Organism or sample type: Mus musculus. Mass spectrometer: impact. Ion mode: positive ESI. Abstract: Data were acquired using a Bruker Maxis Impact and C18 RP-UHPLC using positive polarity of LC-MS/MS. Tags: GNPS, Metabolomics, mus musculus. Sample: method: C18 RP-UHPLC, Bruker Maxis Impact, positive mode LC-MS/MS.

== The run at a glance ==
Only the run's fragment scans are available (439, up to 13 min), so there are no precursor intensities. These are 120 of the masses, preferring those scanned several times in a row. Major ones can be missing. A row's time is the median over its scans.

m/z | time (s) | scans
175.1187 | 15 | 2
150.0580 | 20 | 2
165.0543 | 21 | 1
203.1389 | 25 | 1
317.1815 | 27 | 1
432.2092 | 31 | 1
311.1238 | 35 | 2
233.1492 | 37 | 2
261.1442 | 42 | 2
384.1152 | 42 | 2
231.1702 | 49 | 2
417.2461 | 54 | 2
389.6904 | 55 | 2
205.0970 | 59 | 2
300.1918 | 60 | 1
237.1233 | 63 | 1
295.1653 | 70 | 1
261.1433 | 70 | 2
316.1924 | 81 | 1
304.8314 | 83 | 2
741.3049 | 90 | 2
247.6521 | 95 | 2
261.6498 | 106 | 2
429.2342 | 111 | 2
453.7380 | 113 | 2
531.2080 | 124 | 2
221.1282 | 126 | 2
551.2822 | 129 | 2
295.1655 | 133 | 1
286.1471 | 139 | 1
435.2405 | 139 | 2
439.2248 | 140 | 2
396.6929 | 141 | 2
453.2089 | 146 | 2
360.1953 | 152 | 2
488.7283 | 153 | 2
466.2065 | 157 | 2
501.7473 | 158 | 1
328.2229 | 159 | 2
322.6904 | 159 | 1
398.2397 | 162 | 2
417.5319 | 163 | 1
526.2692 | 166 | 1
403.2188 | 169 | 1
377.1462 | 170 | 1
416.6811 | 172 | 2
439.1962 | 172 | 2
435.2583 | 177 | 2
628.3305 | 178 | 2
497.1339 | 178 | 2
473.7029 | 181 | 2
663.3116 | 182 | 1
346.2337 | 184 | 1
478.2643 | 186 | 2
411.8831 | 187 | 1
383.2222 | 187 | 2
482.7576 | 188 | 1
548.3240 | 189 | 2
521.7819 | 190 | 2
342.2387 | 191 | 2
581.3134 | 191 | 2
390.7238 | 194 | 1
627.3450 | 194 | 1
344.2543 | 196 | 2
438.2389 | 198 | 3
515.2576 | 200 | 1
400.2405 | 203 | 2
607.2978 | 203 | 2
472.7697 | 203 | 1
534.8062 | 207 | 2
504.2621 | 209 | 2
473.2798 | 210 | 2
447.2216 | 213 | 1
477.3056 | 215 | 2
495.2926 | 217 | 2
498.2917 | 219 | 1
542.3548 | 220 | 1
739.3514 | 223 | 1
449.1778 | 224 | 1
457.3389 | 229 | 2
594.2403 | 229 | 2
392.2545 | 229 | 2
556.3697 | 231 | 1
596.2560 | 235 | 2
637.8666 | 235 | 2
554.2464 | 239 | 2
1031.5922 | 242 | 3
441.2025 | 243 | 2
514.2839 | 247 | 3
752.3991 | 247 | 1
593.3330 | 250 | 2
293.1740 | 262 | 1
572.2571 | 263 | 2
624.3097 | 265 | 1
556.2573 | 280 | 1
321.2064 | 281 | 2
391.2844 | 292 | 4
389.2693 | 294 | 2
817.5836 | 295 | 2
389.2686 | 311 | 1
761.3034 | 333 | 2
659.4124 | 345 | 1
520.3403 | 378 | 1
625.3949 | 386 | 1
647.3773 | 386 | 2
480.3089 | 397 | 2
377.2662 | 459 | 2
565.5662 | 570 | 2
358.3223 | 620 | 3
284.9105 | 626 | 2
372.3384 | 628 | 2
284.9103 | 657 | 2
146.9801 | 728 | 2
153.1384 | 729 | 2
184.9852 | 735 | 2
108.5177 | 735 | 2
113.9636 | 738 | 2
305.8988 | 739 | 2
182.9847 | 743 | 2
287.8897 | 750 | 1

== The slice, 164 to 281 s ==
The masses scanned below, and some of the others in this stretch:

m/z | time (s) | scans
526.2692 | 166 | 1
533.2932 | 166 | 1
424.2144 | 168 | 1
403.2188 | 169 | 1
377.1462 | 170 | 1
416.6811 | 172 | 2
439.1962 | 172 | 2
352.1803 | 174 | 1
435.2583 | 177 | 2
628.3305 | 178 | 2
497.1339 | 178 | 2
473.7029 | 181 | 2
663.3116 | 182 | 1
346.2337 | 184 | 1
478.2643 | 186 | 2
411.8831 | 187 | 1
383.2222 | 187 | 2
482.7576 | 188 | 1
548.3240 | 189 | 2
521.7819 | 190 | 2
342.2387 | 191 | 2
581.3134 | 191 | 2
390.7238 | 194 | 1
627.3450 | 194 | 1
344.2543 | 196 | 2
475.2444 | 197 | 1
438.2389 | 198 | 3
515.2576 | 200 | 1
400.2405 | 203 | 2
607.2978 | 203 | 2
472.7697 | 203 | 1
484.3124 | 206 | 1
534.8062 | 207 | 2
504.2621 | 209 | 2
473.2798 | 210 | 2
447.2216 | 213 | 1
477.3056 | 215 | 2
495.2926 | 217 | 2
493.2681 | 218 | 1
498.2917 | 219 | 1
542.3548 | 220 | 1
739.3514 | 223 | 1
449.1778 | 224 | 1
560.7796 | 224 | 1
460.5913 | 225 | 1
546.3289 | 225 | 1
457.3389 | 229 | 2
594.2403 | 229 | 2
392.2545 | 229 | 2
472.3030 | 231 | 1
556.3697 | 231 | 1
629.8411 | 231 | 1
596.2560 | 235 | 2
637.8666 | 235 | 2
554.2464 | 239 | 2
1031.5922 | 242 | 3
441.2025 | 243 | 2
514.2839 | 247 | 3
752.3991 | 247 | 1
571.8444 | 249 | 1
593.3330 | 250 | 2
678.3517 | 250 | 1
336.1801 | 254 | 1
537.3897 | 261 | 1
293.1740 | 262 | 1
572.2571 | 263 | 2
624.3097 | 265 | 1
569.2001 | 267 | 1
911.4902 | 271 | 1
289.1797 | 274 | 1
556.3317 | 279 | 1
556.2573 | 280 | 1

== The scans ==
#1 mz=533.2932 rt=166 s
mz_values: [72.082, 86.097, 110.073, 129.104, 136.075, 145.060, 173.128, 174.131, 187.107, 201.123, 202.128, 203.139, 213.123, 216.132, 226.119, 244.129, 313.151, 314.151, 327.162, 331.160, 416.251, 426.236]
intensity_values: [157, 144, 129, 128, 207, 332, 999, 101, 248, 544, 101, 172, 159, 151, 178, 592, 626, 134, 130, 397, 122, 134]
Ion C22H41N6O9+, likely [M+H]+ of C22H40N6O9; structure open.
Fragment ions:
86.097: C5H12N+
136.075: C8H10NO+
145.060: C5H9N2O3+
173.128: C8H17N2O2+
187.107: C8H15N2O3+
201.123: C9H17N2O3+
203.139: C9H19N2O3+
213.123: C10H17N2O3+
226.119: C10H16N3O3+
244.129: C10H18N3O4+
313.151: C13H21N4O5+
327.162: C9H23N6O7+
331.160: C13H23N4O6+

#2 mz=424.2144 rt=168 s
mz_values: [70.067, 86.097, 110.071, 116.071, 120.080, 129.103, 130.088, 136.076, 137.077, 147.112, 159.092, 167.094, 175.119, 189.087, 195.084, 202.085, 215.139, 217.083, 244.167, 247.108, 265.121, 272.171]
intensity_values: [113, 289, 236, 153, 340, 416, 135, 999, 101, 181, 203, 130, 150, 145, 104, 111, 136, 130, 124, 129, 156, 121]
Small ions: 159.092 C10H11N2+, 136.076 C8H10NO+, 116.071 C5H10NO2+, 110.071 C5H8N3+. Commonly read as 159.092 (tryptophan immonium), 136.076 (tyrosine immonium), 110.071 (histidine immonium), though other structures fit.

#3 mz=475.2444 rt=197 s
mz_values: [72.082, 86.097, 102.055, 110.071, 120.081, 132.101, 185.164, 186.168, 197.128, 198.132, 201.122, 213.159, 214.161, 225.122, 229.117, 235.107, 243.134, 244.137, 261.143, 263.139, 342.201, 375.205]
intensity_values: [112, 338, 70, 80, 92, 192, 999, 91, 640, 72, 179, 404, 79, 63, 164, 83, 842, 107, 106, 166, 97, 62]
Small ions: 110.071 C5H8N3+, 102.055 C4H8NO2+.

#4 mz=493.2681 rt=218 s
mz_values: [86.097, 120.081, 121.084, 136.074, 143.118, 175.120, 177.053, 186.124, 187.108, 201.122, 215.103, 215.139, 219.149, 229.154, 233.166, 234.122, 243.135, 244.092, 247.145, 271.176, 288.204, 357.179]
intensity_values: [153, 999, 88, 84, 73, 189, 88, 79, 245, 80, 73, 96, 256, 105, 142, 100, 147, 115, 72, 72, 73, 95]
Ion formula probably C24H37N4O7+. A better scan would help confirm this.
Fragment ions:
86.097: C5H12N+
143.118: C7H15N2O+
186.124: C8H16N3O2+
187.108: C8H15N2O3+
201.122: C9H17N2O3+
215.103: C9H15N2O4+
215.139: C10H19N2O3+
219.149: C13H19N2O+
229.154: C11H21N2O3+
243.135: C11H19N2O4+
244.092: C9H14N3O5+
271.176: C12H23N4O3+

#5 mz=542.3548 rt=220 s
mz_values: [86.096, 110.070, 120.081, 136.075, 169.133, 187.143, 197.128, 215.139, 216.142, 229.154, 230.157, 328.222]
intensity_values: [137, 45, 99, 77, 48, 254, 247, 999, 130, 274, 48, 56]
Ion C26H48N5O7+, likely [M+H]+ of C26H47N5O7; structure open.
Fragment ions:
86.096: C5H12N+
110.070: C5H8N3+
136.075: C8H10NO+
169.133: C9H17N2O+
187.143: C9H19N2O2+
197.128: C10H17N2O2+
215.139: C10H19N2O3+
229.154: C11H21N2O3+
328.222: C16H30N3O4+

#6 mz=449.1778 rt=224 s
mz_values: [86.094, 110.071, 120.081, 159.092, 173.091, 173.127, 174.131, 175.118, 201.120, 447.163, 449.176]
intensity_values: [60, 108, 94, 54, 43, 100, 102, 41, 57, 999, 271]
Small ions: 159.092 C10H11N2+, 110.071 C5H8N3+.

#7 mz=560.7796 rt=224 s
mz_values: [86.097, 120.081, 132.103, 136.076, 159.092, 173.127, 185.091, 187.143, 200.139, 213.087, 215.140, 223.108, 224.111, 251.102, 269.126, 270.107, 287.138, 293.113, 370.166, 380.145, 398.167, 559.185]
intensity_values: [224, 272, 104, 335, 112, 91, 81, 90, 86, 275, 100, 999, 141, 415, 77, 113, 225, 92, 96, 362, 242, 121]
Small ions: 136.076 C8H10NO+. Commonly read as 136.076 (tyrosine immonium), though other structures fit.

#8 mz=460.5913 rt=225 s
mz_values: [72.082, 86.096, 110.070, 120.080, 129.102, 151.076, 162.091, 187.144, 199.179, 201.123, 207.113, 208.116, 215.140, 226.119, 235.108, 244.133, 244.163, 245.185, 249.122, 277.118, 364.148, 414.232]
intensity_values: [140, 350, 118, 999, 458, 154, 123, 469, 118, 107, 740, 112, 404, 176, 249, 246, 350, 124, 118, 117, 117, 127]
Small ions: 86.096 C5H12N+. Commonly read as 86.096 (leucine or isoleucine immonium), though other structures fit.

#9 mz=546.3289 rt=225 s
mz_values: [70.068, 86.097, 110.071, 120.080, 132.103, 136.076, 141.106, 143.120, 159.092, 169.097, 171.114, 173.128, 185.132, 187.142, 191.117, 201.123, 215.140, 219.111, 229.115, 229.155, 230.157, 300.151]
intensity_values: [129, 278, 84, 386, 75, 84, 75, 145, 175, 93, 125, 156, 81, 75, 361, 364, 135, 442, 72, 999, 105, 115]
Ion C28H44N5O6+, likely [M+H]+ of C28H43N5O6; structure open. Likely class: Polypeptides.
Fragment ions:
86.097: C5H12N+
110.071: C5H8N3+
136.076: C8H10NO+
159.092: C10H11N2+
169.097: C8H13N2O2+
173.128: C8H17N2O2+
185.132: C14H17+
191.117: C11H15N2O+
201.123: C9H17N2O3+
215.140: C10H19N2O3+
229.115: C5H17N4O6+
229.155: C11H21N2O3+
300.151: C22H20O+•

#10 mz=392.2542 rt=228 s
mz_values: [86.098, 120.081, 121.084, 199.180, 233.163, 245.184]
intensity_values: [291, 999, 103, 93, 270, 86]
Ion C21H34N3O4+, likely [M+H]+ of C21H33N3O4; structure open. A better scan would help confirm this.
Ranked candidates for C21H33N3O4 [M+H]+:
Phe-Ile-Ile, CCC(C)C(NC(=O)C(NC(=O)C(N)Cc1ccccc1)C(C)CC)C(=O)O 0.06
Phe-Leu-Ile, CCC(C)C(NC(=O)C(CC(C)C)NC(=O)C(N)Cc1ccccc1)C(=O)O 0.04
Ile-Phe-Ile, CCC(C)C(N)C(=O)NC(Cc1ccccc1)C(=O)NC(C(=O)O)C(C)CC 0.03
not listed 0.87
Fragment ions:
199.180: C11H23N2O+

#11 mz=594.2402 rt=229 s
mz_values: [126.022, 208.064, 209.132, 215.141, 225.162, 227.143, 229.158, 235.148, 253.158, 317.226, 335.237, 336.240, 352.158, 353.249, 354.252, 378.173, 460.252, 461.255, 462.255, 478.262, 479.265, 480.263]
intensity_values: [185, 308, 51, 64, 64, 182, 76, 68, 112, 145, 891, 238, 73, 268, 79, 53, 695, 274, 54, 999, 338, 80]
Ion C26H44NO10S2+, likely [M+H]+ of C26H43NO10S2; structure open.
Ranked candidates for C26H43NO10S2 [M+H]+:
CC(CCC(=O)NCCS(=O)(=O)O)C1CCC2C3C(=O)CC4CC(OS(=O)(=O)O)CCC4(C)C3CC(O)C12C (in silico) 0.04
CC(CCC(=O)NCCS(=O)(=O)O)C1CCC2C3C(OS(=O)(=O)O)CC4CC(=O)CCC4(C)C3CC(O)C12C (in silico) 0.03
CC(CCC(=O)NCCS(=O)(=O)O)C1CCC2C3C(O)CC4CC(=O)CCC4(C)C3CC(OS(=O)(=O)O)C12C (in silico) 0.03
not listed 0.90
Fragment ions:
126.022: C2H8NO3S+
208.064: C7H14NO4S+
209.132: C16H17+
227.143: C16H19O+
229.158: C16H21O+
235.148: C18H19+
253.158: C18H21O+
317.226: C24H29+
335.237: C24H31O+
352.158: C18H26NO4S+
353.249: C24H33O2+
378.173: C20H28NO4S+
460.252: C22H38NO9+
478.262: C22H40NO10+
480.263: C22H42NO8S+

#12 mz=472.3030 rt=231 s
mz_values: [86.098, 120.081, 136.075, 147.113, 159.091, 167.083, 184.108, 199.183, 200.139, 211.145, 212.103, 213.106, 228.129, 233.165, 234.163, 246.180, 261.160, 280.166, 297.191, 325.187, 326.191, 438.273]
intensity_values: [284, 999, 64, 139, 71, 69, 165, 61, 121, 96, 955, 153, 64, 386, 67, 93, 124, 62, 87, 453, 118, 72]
Small ions: 147.113 C6H15N2O2+, 136.075 C8H10NO+.

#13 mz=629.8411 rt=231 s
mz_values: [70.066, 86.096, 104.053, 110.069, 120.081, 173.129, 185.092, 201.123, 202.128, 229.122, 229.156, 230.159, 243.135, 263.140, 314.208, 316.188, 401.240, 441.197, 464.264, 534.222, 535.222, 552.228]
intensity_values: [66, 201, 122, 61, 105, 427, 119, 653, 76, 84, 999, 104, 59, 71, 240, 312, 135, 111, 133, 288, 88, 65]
Small ions: 173.129 C8H17N2O2+, 86.096 C5H12N+. Commonly read as 86.096 (leucine or isoleucine immonium), though other structures fit.

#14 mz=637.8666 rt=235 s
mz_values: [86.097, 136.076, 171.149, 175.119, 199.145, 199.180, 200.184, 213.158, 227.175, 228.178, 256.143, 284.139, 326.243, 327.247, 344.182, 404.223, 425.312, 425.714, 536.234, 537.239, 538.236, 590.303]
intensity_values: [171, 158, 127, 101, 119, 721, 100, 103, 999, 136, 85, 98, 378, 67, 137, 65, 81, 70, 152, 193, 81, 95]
Small ions: 171.149 C9H19N2O+, 136.076 C8H10NO+. Commonly read as 136.076 (tyrosine immonium), though other structures fit.

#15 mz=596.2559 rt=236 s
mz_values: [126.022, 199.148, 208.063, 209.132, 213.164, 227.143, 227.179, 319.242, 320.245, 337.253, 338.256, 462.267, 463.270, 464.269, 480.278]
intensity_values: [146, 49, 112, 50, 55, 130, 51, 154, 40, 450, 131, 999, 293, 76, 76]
Ion formula C26H46NO10S2+; adduct and structure open.

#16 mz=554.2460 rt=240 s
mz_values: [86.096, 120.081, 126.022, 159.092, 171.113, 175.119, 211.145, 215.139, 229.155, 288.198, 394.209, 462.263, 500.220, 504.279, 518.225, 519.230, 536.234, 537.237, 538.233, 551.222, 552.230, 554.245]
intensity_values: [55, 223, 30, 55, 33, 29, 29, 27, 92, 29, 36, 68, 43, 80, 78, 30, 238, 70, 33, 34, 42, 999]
Precursor loses H2O to 536.234, 2 H2O to 518.225. Small ions: 159.092 C10H11N2+, 86.096 C5H12N+. Commonly read as 159.092 (tryptophan immonium), 86.096 (leucine or isoleucine immonium), though other structures fit.

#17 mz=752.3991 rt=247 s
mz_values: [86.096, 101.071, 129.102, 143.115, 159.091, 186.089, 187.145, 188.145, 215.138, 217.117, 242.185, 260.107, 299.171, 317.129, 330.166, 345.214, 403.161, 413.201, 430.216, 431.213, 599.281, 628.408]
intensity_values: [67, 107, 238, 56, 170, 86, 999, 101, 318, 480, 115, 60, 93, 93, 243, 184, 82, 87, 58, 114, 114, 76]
Small ions: 159.091 C10H11N2+, 101.071 C4H9N2O+, 86.096 C5H12N+. Commonly read as 159.091 (tryptophan immonium), though other structures fit.

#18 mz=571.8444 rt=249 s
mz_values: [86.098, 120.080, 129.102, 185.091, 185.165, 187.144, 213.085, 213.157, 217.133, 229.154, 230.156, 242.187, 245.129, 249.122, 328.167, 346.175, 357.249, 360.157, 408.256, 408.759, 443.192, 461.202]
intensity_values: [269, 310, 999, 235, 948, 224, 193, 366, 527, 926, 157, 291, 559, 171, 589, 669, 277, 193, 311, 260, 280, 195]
No annotation.

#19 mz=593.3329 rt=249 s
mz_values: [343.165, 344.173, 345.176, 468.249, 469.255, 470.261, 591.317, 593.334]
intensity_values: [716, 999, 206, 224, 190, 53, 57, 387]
Ion C33H45N4O6+, likely [M+H]+ of C33H44N4O6; structure open.
Ranked candidates for C33H44N4O6 [M+H]+:
CCC1=C(C)C(=O)NC1CC1=NC(=Cc2[nH]c(CC3NC(=O)C(CC)C3C)c(C)c2CCC(=O)O)C(CCC(=O)O)=C1C (in silico) 0.12
CCC=C(C)C(Cc1[nH]c(C=C2N=C(CC3NC(=O)C(C)=C3CC)C(C)=C2CCC(=O)O)c(CCC(=O)O)c1C)NC=O 0.04
not listed 0.84
Fragment ions:
343.165: C19H23N2O4+
344.173: C19H24N2O4+•
468.249: C26H34N3O5+
469.255: C26H35N3O5+•
593.334: precursor

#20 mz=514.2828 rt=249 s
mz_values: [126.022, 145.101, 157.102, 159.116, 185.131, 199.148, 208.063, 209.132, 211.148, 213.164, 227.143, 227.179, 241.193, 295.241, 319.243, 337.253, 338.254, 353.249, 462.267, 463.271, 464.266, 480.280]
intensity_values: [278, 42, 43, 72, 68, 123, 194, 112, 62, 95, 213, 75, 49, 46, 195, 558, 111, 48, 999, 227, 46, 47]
Ion formula C26H44NO7S+; adduct and structure open.

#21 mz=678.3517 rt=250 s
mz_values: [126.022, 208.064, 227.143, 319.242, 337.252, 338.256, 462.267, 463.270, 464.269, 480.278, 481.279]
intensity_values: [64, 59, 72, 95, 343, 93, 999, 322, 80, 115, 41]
Ion C32H56NO12S+, likely [M+H]+ of C32H55NO12S; structure open.

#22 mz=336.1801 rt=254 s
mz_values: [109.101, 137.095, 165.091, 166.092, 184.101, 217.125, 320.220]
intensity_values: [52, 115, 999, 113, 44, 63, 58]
Ion formula probably C18H26NO5+.
Fragment ions:
109.101: C8H13+
137.095: C9H13O+
165.091: C10H13O2+

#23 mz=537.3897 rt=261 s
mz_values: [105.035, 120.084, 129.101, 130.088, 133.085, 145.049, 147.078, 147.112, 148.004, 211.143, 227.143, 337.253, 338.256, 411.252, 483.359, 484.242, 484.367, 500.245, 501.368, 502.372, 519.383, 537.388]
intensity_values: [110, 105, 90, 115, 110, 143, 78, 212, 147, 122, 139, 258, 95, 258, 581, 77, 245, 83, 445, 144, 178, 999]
[M+H]+ of C30H52N2O6; probably Lys-CA, CC(CCC(=O)NC(CCCCN)C(=O)O)C1CCC2C3C(O)CC4CC(O)CCC4(C)C3CC(O)C12C or a near isomer. Likely class: Steroids and steroid derivatives.
Ranked candidates for C30H52N2O6 [M+H]+:
Lys-CA, CC(CCC(=O)NC(CCCCN)C(=O)O)C1CCC2C3C(O)CC4CC(O)CCC4(C)C3CC(O)C12C 0.29
not listed 0.71
Fragment ions:
145.049: C6H9O4+
147.112: C6H15N2O2+
211.143: C11H19N2O2+
227.143: C16H19O+
483.359: C30H47N2O3+
484.367: C30H48N2O3+•
501.368: C30H49N2O4+
537.388: precursor

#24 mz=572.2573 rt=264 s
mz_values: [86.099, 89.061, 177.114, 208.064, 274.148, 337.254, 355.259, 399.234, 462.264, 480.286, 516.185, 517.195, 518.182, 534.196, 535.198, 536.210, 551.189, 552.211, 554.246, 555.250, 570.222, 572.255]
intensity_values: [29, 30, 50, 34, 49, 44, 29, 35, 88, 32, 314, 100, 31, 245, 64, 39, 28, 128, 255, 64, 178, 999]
Precursor loses H2O to 554.246. Tentative formulas, best first: C31H37F3N3O2S+ 0.18.

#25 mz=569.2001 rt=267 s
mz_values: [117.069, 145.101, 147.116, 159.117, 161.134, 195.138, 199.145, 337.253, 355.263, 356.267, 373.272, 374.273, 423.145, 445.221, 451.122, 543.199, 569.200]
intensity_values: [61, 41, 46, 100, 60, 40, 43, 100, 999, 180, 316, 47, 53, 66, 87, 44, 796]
Ion formula C28H34NaO11+; adduct and structure open. A better scan would help confirm this. Some main peaks are unassigned, so the spectrum may be mixed.

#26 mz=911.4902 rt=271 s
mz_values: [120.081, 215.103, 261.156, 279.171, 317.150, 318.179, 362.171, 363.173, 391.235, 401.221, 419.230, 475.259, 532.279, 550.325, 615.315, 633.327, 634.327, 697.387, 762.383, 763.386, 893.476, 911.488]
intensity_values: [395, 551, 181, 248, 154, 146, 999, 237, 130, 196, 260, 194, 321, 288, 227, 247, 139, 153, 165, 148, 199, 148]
Ion C45H67N8O12+, likely [M+H]+ of C45H66N8O12; structure open.
Fragment ions:
279.171: C15H23N2O3+
401.221: C26H29N2O2+
532.279: C31H38N3O5+
634.327: C27H48N5O12+
763.386: C36H55N6O12+
893.476: C45H65N8O11+
911.488: precursor

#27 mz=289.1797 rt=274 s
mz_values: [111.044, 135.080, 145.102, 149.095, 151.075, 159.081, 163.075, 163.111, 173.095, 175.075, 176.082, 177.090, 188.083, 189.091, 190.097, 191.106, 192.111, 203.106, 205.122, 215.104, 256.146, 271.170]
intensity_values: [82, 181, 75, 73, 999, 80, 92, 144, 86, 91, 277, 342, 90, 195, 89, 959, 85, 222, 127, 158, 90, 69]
Ion C18H25O3+, likely [M+H]+ of C18H24O3; structure open.
Fragment ions:
111.044: C6H7O2+
135.080: C9H11O+
145.102: C11H13+
149.095: C10H13O+
151.075: C9H11O2+
159.081: C11H11O+
163.075: C10H11O2+
163.111: C11H15O+
175.075: C11H11O2+
176.082: C11H12O2+•
189.091: C12H13O2+
191.106: C12H15O2+
203.106: C13H15O2+
205.122: C13H17O2+
271.170: C18H23O2+

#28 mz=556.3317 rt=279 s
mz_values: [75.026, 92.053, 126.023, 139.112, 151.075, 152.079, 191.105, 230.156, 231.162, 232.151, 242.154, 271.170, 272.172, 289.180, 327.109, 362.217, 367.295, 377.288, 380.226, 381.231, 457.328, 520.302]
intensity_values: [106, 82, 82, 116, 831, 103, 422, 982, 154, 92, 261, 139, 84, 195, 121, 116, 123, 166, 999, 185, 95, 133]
Ion formula probably C29H50NO7S+. A better scan would help confirm this.
Fragment ions:
75.026: C3H7S+
92.053: C3H10NS+
139.112: C9H15O+
151.075: C9H11O2+
242.154: C16H20NO+
289.180: C18H25O3+
362.217: C17H32NO7+
380.226: C21H34NO3S+

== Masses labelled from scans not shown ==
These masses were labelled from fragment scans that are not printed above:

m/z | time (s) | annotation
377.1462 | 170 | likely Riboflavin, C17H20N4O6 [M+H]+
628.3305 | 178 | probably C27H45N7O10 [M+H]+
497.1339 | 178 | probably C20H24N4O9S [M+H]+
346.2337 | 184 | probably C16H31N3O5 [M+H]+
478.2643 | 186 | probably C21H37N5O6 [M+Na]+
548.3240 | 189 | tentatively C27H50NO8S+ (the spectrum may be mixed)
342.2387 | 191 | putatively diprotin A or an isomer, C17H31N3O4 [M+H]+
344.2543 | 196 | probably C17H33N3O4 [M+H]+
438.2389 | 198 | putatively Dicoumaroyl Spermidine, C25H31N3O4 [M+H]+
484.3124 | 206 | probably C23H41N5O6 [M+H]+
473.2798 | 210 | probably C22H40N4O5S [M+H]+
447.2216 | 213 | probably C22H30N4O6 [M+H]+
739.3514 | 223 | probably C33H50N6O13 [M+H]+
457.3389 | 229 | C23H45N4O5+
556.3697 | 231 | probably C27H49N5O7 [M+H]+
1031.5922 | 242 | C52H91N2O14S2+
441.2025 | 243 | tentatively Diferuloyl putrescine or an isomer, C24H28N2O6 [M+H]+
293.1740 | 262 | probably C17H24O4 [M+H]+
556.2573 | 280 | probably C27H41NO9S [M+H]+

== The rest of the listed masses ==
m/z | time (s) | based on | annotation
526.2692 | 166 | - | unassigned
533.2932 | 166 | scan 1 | probably C22H40N6O9 [M+H]+
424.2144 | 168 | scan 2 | unassigned
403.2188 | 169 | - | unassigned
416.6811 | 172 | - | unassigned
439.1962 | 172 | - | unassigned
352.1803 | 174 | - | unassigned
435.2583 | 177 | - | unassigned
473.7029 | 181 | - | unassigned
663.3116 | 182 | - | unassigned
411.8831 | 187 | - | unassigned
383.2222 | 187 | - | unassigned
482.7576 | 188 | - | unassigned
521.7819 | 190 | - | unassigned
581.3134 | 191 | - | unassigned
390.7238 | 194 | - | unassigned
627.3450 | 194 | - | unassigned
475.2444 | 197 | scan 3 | unassigned
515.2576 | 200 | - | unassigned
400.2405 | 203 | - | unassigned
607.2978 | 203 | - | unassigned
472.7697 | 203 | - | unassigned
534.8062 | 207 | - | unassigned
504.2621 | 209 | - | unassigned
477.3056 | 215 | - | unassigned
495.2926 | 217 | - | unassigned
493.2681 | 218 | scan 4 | tentatively C24H37N4O7+
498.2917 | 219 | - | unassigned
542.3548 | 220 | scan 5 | probably C26H47N5O7 [M+H]+
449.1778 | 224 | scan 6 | unassigned
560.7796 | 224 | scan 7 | unassigned
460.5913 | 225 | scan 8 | unassigned
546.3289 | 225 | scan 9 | probably C28H43N5O6 [M+H]+
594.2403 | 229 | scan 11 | probably C26H43NO10S2 [M+H]+
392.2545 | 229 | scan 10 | probably C21H33N3O4 [M+H]+
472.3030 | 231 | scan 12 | unassigned
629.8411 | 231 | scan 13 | unassigned
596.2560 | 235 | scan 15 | probably C26H46NO10S2+
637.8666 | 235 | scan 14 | unassigned
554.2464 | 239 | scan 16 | unassigned
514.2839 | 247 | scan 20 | probably C26H44NO7S+
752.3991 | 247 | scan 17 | unassigned
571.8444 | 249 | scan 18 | unassigned
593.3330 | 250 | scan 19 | probably C33H44N4O6 [M+H]+
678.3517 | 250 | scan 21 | probably C32H55NO12S [M+H]+
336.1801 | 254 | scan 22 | tentatively C18H26NO5+
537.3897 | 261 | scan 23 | likely Lys-CA or an isomer, C30H52N2O6 [M+H]+
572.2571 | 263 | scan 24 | unassigned
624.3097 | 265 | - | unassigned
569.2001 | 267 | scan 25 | probably C28H34NaO11+ (the spectrum may be mixed)
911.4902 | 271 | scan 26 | probably C45H66N8O12 [M+H]+
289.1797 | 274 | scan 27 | probably C18H24O3 [M+H]+
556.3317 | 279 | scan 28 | tentatively C29H50NO7S+